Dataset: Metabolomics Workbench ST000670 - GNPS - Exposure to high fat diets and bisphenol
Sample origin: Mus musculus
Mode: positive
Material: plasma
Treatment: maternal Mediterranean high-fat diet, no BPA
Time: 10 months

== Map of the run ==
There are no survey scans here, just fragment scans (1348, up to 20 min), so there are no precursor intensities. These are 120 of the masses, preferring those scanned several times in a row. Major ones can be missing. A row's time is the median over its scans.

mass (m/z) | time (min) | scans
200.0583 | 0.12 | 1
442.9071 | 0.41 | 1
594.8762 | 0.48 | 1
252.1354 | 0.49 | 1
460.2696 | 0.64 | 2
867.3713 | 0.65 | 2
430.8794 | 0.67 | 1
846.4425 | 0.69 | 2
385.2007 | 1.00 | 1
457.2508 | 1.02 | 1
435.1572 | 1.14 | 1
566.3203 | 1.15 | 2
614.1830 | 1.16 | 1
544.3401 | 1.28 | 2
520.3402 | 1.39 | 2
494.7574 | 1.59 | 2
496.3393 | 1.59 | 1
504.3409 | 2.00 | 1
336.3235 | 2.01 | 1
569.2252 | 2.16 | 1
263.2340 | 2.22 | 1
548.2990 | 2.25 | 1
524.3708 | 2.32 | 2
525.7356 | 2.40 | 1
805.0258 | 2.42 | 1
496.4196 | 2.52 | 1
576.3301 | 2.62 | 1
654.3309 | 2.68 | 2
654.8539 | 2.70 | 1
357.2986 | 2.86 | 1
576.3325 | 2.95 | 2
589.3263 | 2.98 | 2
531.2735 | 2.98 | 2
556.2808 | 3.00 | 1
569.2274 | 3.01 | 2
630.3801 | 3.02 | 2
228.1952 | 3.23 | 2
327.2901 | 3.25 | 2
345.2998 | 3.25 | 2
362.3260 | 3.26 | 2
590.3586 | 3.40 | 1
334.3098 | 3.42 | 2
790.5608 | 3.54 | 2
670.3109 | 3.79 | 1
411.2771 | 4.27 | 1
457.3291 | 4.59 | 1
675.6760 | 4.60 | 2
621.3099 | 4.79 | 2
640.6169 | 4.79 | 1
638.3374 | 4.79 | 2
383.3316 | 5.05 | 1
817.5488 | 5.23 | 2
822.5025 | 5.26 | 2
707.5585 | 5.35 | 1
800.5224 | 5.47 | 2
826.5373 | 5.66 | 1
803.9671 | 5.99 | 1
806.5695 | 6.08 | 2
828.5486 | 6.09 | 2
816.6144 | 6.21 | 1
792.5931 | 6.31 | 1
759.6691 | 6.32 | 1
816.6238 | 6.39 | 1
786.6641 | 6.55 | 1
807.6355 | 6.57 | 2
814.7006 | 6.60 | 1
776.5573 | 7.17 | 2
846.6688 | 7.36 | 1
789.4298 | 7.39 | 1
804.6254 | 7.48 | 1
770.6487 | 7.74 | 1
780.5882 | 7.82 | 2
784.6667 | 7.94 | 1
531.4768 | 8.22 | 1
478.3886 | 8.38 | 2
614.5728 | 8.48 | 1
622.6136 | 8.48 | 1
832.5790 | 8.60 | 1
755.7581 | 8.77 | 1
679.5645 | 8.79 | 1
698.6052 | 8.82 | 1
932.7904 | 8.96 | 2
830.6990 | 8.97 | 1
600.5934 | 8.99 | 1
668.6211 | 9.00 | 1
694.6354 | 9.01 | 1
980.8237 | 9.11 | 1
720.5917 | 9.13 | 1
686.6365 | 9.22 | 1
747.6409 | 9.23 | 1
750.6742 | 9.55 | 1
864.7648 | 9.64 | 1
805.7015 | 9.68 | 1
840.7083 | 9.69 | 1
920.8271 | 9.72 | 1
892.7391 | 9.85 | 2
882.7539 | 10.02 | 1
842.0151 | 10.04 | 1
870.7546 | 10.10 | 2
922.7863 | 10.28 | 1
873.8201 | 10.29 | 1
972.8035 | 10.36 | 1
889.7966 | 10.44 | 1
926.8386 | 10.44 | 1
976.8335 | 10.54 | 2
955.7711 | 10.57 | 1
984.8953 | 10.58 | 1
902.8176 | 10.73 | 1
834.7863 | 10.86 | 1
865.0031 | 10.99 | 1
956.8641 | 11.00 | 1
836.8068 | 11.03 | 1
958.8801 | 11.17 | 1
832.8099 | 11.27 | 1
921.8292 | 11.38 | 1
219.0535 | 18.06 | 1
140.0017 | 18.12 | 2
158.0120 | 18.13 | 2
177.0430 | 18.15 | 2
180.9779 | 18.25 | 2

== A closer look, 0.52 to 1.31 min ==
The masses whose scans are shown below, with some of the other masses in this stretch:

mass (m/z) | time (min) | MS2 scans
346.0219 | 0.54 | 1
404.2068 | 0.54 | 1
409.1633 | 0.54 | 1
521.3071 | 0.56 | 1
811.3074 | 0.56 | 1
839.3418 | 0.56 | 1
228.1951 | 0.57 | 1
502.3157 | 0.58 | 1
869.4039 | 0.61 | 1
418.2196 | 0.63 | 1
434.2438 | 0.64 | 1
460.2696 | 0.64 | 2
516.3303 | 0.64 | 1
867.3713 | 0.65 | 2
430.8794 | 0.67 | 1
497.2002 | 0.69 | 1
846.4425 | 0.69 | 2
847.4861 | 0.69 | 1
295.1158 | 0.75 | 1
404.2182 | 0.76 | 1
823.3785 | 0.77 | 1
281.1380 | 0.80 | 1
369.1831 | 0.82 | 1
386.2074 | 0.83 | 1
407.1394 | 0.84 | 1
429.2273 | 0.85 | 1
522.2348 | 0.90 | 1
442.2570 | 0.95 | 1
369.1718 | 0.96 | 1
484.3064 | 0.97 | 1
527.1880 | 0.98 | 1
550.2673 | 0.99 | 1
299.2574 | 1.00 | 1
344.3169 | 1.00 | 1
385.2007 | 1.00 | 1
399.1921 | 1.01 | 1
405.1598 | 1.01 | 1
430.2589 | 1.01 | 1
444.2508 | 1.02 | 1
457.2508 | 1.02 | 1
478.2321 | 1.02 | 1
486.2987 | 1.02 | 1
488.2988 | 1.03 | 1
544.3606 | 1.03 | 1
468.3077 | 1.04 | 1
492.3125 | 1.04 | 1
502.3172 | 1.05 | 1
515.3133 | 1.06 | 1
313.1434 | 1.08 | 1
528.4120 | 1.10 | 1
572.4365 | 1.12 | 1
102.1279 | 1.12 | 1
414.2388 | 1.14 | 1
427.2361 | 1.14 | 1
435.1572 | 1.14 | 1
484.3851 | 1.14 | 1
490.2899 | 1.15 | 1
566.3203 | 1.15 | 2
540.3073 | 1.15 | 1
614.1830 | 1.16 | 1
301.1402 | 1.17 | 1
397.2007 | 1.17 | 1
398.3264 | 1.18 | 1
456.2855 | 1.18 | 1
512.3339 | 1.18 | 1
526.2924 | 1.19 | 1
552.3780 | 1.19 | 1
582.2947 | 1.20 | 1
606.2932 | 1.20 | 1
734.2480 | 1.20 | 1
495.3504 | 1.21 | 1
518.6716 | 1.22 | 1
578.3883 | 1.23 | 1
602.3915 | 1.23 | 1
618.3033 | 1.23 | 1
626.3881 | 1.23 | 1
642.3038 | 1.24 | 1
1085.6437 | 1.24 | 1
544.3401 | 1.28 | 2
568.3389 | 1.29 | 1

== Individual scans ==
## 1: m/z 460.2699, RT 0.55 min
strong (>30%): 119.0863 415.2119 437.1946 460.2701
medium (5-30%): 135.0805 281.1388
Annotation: Tentative composition C26H38NO6+.
Peak assignments: 460.2701: C26H38NO6+ (precursor); 415.2119: C24H31O6+ (loss of C2H7N); 281.1388: C15H21O5+; 135.0805: C9H11O+; 119.0863: C9H11+

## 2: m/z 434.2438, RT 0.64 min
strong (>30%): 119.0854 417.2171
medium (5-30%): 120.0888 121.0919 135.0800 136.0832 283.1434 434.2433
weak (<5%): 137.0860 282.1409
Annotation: Mass differences fit NH3 to 417.2171. Candidate ion formulas, none certain: C26H32N3O3+, score 0.84. The first would be C26H31N3O3 as [M+H]+. Assuming C26H32N3O3+: peaks explained: 417.2171 C26H29N2O3+, 283.1434 C17H19N2O2+, 135.0800 C9H11O+, 119.0854 C9H11+. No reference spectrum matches.

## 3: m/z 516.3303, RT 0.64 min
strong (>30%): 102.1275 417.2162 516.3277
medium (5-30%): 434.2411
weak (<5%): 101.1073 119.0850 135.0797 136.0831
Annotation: Fragments with one fitting formula: 119.0850 C9H11+, 102.1275 C6H16N+, 101.1073 C5H13N2+. No confident formula. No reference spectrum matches.

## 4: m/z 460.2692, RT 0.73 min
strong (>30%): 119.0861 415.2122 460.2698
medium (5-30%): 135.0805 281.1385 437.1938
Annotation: Tentative composition C26H38NO6+.
Peak assignments: 460.2698: C26H38NO6+ (precursor); 415.2122: C24H31O6+ (loss of C2H7N); 281.1385: C15H21O5+; 135.0805: C9H11O+; 119.0861: C9H11+

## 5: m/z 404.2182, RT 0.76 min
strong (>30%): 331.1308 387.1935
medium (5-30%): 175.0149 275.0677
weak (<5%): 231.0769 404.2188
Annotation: Likely metal adduct ion.

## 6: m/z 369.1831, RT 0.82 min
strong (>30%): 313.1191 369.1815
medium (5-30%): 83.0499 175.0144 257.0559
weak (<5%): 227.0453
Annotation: Tentative composition C21H25N2O4+.
Peak assignments: 369.1815: C21H25N2O4+ (precursor); 313.1191: C17H17N2O4+ (loss of C4H8); 257.0559: C13H9N2O4+; 227.0453: C12H7N2O3+; 83.0499: C5H7O+

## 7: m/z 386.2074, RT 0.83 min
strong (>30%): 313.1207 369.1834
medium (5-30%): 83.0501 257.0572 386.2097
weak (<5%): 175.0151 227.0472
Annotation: Tentative composition C19H33NO5P+.
Peak assignments: 386.2097: C19H33NO5P+ (precursor); 369.1834: C19H30O5P+ (loss of NH3); 313.1207: C15H22O5P+ (loss of C4H11N); 257.0572: C11H14O5P+; 175.0151: C6H8O4P+; 83.0501: C5H7O+

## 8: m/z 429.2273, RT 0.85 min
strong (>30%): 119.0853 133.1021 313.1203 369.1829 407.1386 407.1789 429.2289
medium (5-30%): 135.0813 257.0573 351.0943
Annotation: Tentative composition C25H33O6+. A better scan would help confirm this.

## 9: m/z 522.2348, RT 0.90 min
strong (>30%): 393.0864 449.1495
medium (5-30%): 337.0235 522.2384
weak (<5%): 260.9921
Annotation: Candidate ion formulas, none certain: C23H40NO10S+, score 0.16. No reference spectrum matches.

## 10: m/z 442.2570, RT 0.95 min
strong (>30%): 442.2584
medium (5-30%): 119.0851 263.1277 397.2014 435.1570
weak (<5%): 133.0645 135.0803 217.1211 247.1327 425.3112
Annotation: Tentative composition C26H36NO5+.
Peak assignments: 442.2584: C26H36NO5+ (precursor); 397.2014: C24H29O5+ (loss of C2H7N); 263.1277: C15H19O4+; 247.1327: C15H19O3+; 217.1211: C14H17O2+; 135.0803: C9H11O+; 133.0645: C9H9O+; 119.0851: C9H11+

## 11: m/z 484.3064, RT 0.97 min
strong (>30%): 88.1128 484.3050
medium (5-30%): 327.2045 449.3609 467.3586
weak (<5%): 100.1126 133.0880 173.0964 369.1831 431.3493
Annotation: Fragments with one fitting formula: 100.1126 C6H14N+, 88.1128 C5H14N+. Candidate ion formulas, none certain: C29H42NO5+, score 0.28. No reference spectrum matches.

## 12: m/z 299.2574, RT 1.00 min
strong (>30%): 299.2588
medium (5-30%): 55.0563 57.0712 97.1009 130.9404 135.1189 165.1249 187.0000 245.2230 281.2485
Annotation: Composition C18H35O3+; not identified further. A better scan would help confirm this.

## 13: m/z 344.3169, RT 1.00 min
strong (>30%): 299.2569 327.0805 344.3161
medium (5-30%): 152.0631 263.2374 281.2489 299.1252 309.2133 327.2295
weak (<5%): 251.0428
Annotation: Tentative composition C20H42NO3+. A better scan would help confirm this.

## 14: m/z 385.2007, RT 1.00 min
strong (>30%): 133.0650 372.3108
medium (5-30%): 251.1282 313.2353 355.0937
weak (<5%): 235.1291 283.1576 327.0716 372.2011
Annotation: Composition C23H29O5+; not identified further. A better scan would help confirm this. Some main peaks are unassigned, so the spectrum may be mixed.

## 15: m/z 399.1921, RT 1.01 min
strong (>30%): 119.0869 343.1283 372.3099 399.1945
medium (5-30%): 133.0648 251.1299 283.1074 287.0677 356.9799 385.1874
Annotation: Mass differences fit C4H8 to 343.1283. No confident formula. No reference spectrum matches.

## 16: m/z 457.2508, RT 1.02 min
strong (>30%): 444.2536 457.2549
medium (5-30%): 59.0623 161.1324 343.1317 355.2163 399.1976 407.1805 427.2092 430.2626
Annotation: Fragments with one fitting formula: 161.1324 C12H17+. No confident formula. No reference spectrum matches.

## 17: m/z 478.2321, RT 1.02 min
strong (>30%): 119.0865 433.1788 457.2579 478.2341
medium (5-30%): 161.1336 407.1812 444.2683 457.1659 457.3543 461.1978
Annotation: Fragments with one fitting formula: 161.1336 C12H17+, 119.0865 C9H11+. No confident formula. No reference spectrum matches.

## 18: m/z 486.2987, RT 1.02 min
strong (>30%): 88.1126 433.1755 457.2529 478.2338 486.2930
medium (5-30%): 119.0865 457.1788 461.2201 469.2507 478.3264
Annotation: Fragments with one fitting formula: 119.0865 C9H11+, 88.1126 C5H14N+. No confident formula. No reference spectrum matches.

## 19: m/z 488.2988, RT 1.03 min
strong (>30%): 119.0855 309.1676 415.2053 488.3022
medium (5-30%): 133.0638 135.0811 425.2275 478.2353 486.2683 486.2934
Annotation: Tentative composition C26H43NNaO6+.

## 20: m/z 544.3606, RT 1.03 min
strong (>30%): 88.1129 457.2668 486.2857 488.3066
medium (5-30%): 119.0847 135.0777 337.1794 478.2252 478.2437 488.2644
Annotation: Fragments with one fitting formula: 88.1129 C5H14N+. No confident formula. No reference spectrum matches.

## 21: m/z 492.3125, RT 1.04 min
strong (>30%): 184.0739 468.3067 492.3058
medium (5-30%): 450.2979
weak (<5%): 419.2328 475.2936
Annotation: Tentative composition C24H47NO7P+.

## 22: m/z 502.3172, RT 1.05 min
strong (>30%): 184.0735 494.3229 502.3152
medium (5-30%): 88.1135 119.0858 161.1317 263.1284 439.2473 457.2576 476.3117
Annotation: Mass differences fit C2H7N to 457.2576. Fragments with one fitting formula: 119.0858 C9H11+. No confident formula. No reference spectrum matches.

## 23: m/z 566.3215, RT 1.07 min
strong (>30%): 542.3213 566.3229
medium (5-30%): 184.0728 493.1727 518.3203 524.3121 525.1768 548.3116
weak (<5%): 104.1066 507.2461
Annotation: Composition C28H50NNaO7P+; not identified further. A better scan would help confirm this.

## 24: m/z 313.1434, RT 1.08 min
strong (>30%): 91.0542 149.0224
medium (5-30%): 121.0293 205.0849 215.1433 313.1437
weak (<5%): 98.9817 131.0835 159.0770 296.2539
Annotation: Likely Benzyl butyl phthalate, CCCCOC(=O)c1ccccc1C(=O)OCc1ccccc1 or a close isomer (C19H20O4, [M+H]+). Class: Benzene and substituted derivatives.
Peak assignments: 313.1437: C19H21O4+ (precursor); 215.1433: C15H19O+ (loss of C4H2O3); 205.0849: C12H13O3+; 149.0224: C8H5O3+; 121.0293: C7H5O2+; 91.0542: C7H7+
Possible structures for C19H20O4 [M+H]+ (probability): Benzyl butyl phthalate, CCCCOC(=O)c1ccccc1C(=O)OCc1ccccc1: 44%; something else: 56%

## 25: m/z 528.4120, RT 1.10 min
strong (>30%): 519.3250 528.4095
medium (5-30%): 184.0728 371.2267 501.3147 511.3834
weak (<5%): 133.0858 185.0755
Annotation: Tentative composition C26H58NO9+. A better scan would help confirm this. Some main peaks are unassigned, so the spectrum may be mixed.

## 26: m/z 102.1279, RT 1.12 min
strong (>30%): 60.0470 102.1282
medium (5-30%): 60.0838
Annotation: Tentative composition C6H16N+.

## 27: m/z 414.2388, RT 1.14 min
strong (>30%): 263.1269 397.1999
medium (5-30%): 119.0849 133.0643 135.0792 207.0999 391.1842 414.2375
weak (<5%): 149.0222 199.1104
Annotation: Fragments with one fitting formula: 119.0849 C9H11+. Candidate ion formulas, none certain: C23H32N3O4+, score 0.31. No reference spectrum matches.

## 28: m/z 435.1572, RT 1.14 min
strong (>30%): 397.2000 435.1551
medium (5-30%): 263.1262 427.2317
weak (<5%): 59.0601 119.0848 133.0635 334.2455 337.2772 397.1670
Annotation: Tentative composition C24H28KO5+. Another ion of the same compound would help confirm this.

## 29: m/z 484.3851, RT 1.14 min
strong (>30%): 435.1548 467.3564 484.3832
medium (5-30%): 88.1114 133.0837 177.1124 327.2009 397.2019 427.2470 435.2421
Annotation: Tentative composition C24H54NO8+.

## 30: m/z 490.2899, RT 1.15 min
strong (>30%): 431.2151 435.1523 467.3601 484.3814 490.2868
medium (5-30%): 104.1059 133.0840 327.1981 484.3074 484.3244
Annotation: Tentative composition C22H46NNaO7P+. Some main peaks are unassigned, so the spectrum may be mixed.

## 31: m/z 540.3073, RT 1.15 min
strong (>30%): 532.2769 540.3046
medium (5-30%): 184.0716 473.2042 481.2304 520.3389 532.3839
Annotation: Tentative composition C26H48NNaO7P+. Some main peaks are unassigned, so the spectrum may be mixed.

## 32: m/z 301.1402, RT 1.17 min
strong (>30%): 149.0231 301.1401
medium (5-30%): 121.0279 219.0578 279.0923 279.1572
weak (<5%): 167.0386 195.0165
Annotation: Ion C16H22NaO4+, likely [M+Na]+ of C16H22O4; structure open. Class: Benzene and substituted derivatives.
Peak assignments: 301.1401: C16H22NaO4+ (precursor); 149.0231: C8H5O3+; 121.0279: C7H5O2+
Possible structures for C16H22O4 [M+Na]+ (probability): Dibutyl terephthalate, CCCCOC(=O)c1ccc(C(=O)OCCCC)cc1: 35%; Dibutyl phthalate, CCCCOC(=O)c1ccccc1C(=O)OCCCC: 31%; dibutyl benzene-1,3-dicarboxylate, CCCCOC(=O)c1cccc(C(=O)OCCCC)c1: 6%; bis(2-methylpropyl) benzene-1,4-dicarboxylate, CC(C)COC(=O)c1ccc(C(=O)OCC(C)C)cc1: 3%; something else: 25%

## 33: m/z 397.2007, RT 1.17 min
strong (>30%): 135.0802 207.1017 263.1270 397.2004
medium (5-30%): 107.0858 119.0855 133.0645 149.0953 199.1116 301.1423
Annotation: Tentative composition C24H29O5+.
Peak assignments: 397.2004: C24H29O5+ (precursor); 301.1423: C18H21O4+ (loss of C6H8O); 263.1270: C15H19O4+; 207.1017: C12H15O3+; 199.1116: C14H15O+; 149.0953: C10H13O+; 135.0802: C9H11O+; 133.0645: C9H9O+; 119.0855: C9H11+; 107.0858: C8H11+
Possible structures for C24H30O6 [M+H-H2O]+ (probability): Dimethyldibenzylidene sorbitol, Cc1ccc(C2OC3COC(c4ccc(C)c(C)c4)OC3C(C(O)CO)O2)cc1C: 10%; Cc1cc(C)cc(C2OC3COC(c4cc(C)cc(C)c4)OC3C(C(O)CO)O2)c1: 3%; something else: 87%

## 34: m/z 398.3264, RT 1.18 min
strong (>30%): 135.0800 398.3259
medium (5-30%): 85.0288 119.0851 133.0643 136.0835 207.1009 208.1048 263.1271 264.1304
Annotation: Tentative composition C23H44NO4+.
Peak assignments: 398.3259: C23H44NO4+ (precursor); 207.1009: C12H15O3+; 135.0800: C9H11O+; 133.0643: C9H9O+; 119.0851: C9H11+; 85.0288: C4H5O2+

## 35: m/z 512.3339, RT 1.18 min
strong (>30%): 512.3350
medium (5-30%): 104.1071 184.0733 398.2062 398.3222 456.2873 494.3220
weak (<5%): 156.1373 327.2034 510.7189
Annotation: Tentatively the lipid LPC 16:0;O (C24H50NO8P, [M+H]+).
Peak assignments: 512.3350: C24H51NO8P+ (precursor); 494.3220: C24H49NO7P+ (loss of H2O); 184.0733: C5H15NO4P+; 156.1373: C9H18NO+; 104.1071: C5H14NO+

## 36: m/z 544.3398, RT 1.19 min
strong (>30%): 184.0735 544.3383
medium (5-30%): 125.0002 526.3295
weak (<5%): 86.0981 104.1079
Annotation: lysophosphatidylcholine; LPC 20:4; C28H50NO7P; [M+H]+.
Peak assignments: 544.3383: C28H51NO7P+ (precursor); 526.3295: C28H49NO6P+ (loss of H2O); 184.0735: C5H15NO4P+; 125.0002: C2H6O4P+

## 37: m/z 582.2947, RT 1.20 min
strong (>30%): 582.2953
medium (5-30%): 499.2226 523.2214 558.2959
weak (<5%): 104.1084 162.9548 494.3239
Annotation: Elutes with scan 36, and the two masses fit one molecule, C28H50NO7P, as [M+H]+ there and [M+K]+ here. That would make the ion C28H50KNO7P+.
Peak assignments: 582.2953: C28H50KNO7P+ (precursor); 523.2214: C25H41KO7P+ (loss of C3H9N); 499.2226: C23H41KO7P+ (loss of C5H9N); 162.9548: C2H5KO4P+

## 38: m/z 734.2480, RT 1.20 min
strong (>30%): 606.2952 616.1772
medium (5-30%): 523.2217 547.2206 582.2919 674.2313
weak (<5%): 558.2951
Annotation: Candidate ion formulas, none certain: C35H44NO14S+, score 0.09. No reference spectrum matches.

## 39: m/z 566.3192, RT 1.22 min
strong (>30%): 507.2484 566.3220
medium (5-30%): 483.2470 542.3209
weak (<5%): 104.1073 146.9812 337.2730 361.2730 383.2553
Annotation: Ion C28H50NNaO7P+, likely [M+Na]+ of C28H50NO7P; structure open. Class: Glycerophospholipids.
Peak assignments: 566.3220: C28H50NNaO7P+ (precursor); 507.2484: C25H41NaO7P+ (loss of C3H9N); 483.2470: C23H41NaO7P+ (loss of C5H9N); 146.9812: C2H5NaO4P+; 104.1073: C5H14NO+

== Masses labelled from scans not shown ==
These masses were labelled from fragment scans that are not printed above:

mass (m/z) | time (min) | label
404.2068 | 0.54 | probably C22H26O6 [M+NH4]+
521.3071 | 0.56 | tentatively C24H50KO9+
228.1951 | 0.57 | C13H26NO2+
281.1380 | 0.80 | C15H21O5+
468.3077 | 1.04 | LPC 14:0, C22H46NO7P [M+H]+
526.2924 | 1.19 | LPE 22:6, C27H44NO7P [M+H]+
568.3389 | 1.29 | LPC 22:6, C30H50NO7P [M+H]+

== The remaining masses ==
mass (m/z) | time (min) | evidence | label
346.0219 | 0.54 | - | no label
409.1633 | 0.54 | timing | probably [M+Na]+ of the molecule that gives 404.2068 (C22H26O6)
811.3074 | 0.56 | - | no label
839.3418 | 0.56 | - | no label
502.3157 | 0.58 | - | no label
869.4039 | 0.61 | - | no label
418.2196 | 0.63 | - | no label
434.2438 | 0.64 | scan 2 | no label
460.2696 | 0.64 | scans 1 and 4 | tentatively C26H38NO6+
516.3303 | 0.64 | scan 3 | no label
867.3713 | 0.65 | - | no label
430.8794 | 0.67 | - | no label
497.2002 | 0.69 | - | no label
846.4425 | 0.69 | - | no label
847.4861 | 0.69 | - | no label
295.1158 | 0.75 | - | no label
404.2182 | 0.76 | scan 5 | probably a metal adduct ion
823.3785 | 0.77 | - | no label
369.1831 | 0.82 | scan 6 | tentatively C21H25N2O4+
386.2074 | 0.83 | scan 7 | tentatively C19H33NO5P+
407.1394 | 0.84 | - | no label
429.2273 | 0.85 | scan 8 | tentatively C25H33O6+
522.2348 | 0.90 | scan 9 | no label
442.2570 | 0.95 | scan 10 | tentatively C26H36NO5+
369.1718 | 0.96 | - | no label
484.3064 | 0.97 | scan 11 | no label
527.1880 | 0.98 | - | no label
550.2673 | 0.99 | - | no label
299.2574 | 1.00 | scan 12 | probably C18H35O3+
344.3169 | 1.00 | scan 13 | tentatively C20H42NO3+
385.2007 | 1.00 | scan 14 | probably C23H29O5+ (the spectrum may be mixed)
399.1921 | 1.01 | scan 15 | no label
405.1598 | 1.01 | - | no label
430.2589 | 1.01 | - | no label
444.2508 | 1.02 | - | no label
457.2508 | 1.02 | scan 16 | no label
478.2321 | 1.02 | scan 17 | no label
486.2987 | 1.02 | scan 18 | no label
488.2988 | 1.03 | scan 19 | tentatively C26H43NNaO6+
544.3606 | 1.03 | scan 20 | no label
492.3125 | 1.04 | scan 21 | tentatively C24H47NO7P+
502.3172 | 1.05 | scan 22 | no label
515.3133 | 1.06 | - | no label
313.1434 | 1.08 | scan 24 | likely Benzyl butyl phthalate or an isomer, C19H20O4 [M+H]+, usually a lab contaminant
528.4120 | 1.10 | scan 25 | tentatively C26H58NO9+ (the spectrum may be mixed)
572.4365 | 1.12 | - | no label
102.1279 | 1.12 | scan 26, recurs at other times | tentatively C6H16N+ (perhaps background, or a peak's tail)
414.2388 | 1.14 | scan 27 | no label
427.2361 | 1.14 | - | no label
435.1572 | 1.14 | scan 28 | tentatively C24H28KO5+
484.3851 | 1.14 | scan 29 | tentatively C24H54NO8+
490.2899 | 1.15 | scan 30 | tentatively C22H46NNaO7P+ (the spectrum may be mixed)
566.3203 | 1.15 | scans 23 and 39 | probably C28H50NO7P [M+Na]+
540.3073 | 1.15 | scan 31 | tentatively C26H48NNaO7P+ (the spectrum may be mixed)
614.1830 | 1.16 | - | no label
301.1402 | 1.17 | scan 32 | probably C16H22O4 [M+Na]+
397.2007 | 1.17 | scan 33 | tentatively C24H29O5+
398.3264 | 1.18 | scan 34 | tentatively C23H44NO4+
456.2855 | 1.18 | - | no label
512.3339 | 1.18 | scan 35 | tentatively LPC 16:0;O, C24H50NO8P [M+H]+
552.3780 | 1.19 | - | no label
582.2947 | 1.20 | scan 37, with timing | probably [M+K]+ of the molecule that gives 544.3401 (LPC 20:4)
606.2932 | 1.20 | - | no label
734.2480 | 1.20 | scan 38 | no label
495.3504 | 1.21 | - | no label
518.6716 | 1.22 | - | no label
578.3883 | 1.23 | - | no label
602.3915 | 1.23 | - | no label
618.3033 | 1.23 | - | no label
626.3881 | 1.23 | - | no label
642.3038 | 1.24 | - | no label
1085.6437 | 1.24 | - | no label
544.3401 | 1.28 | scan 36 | LPC 20:4, C28H50NO7P [M+H]+

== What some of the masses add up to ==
- At 0.54 min, 2 masses probably come from one molecule, C22H26O6: 404.2068 [M+NH4]+ and 409.1633 [M+Na]+.
- At 1.28 min, 2 masses probably come from one molecule, LPC 20:4 (C28H50NO7P): 544.3401 [M+H]+ and 582.2947 [M+K]+.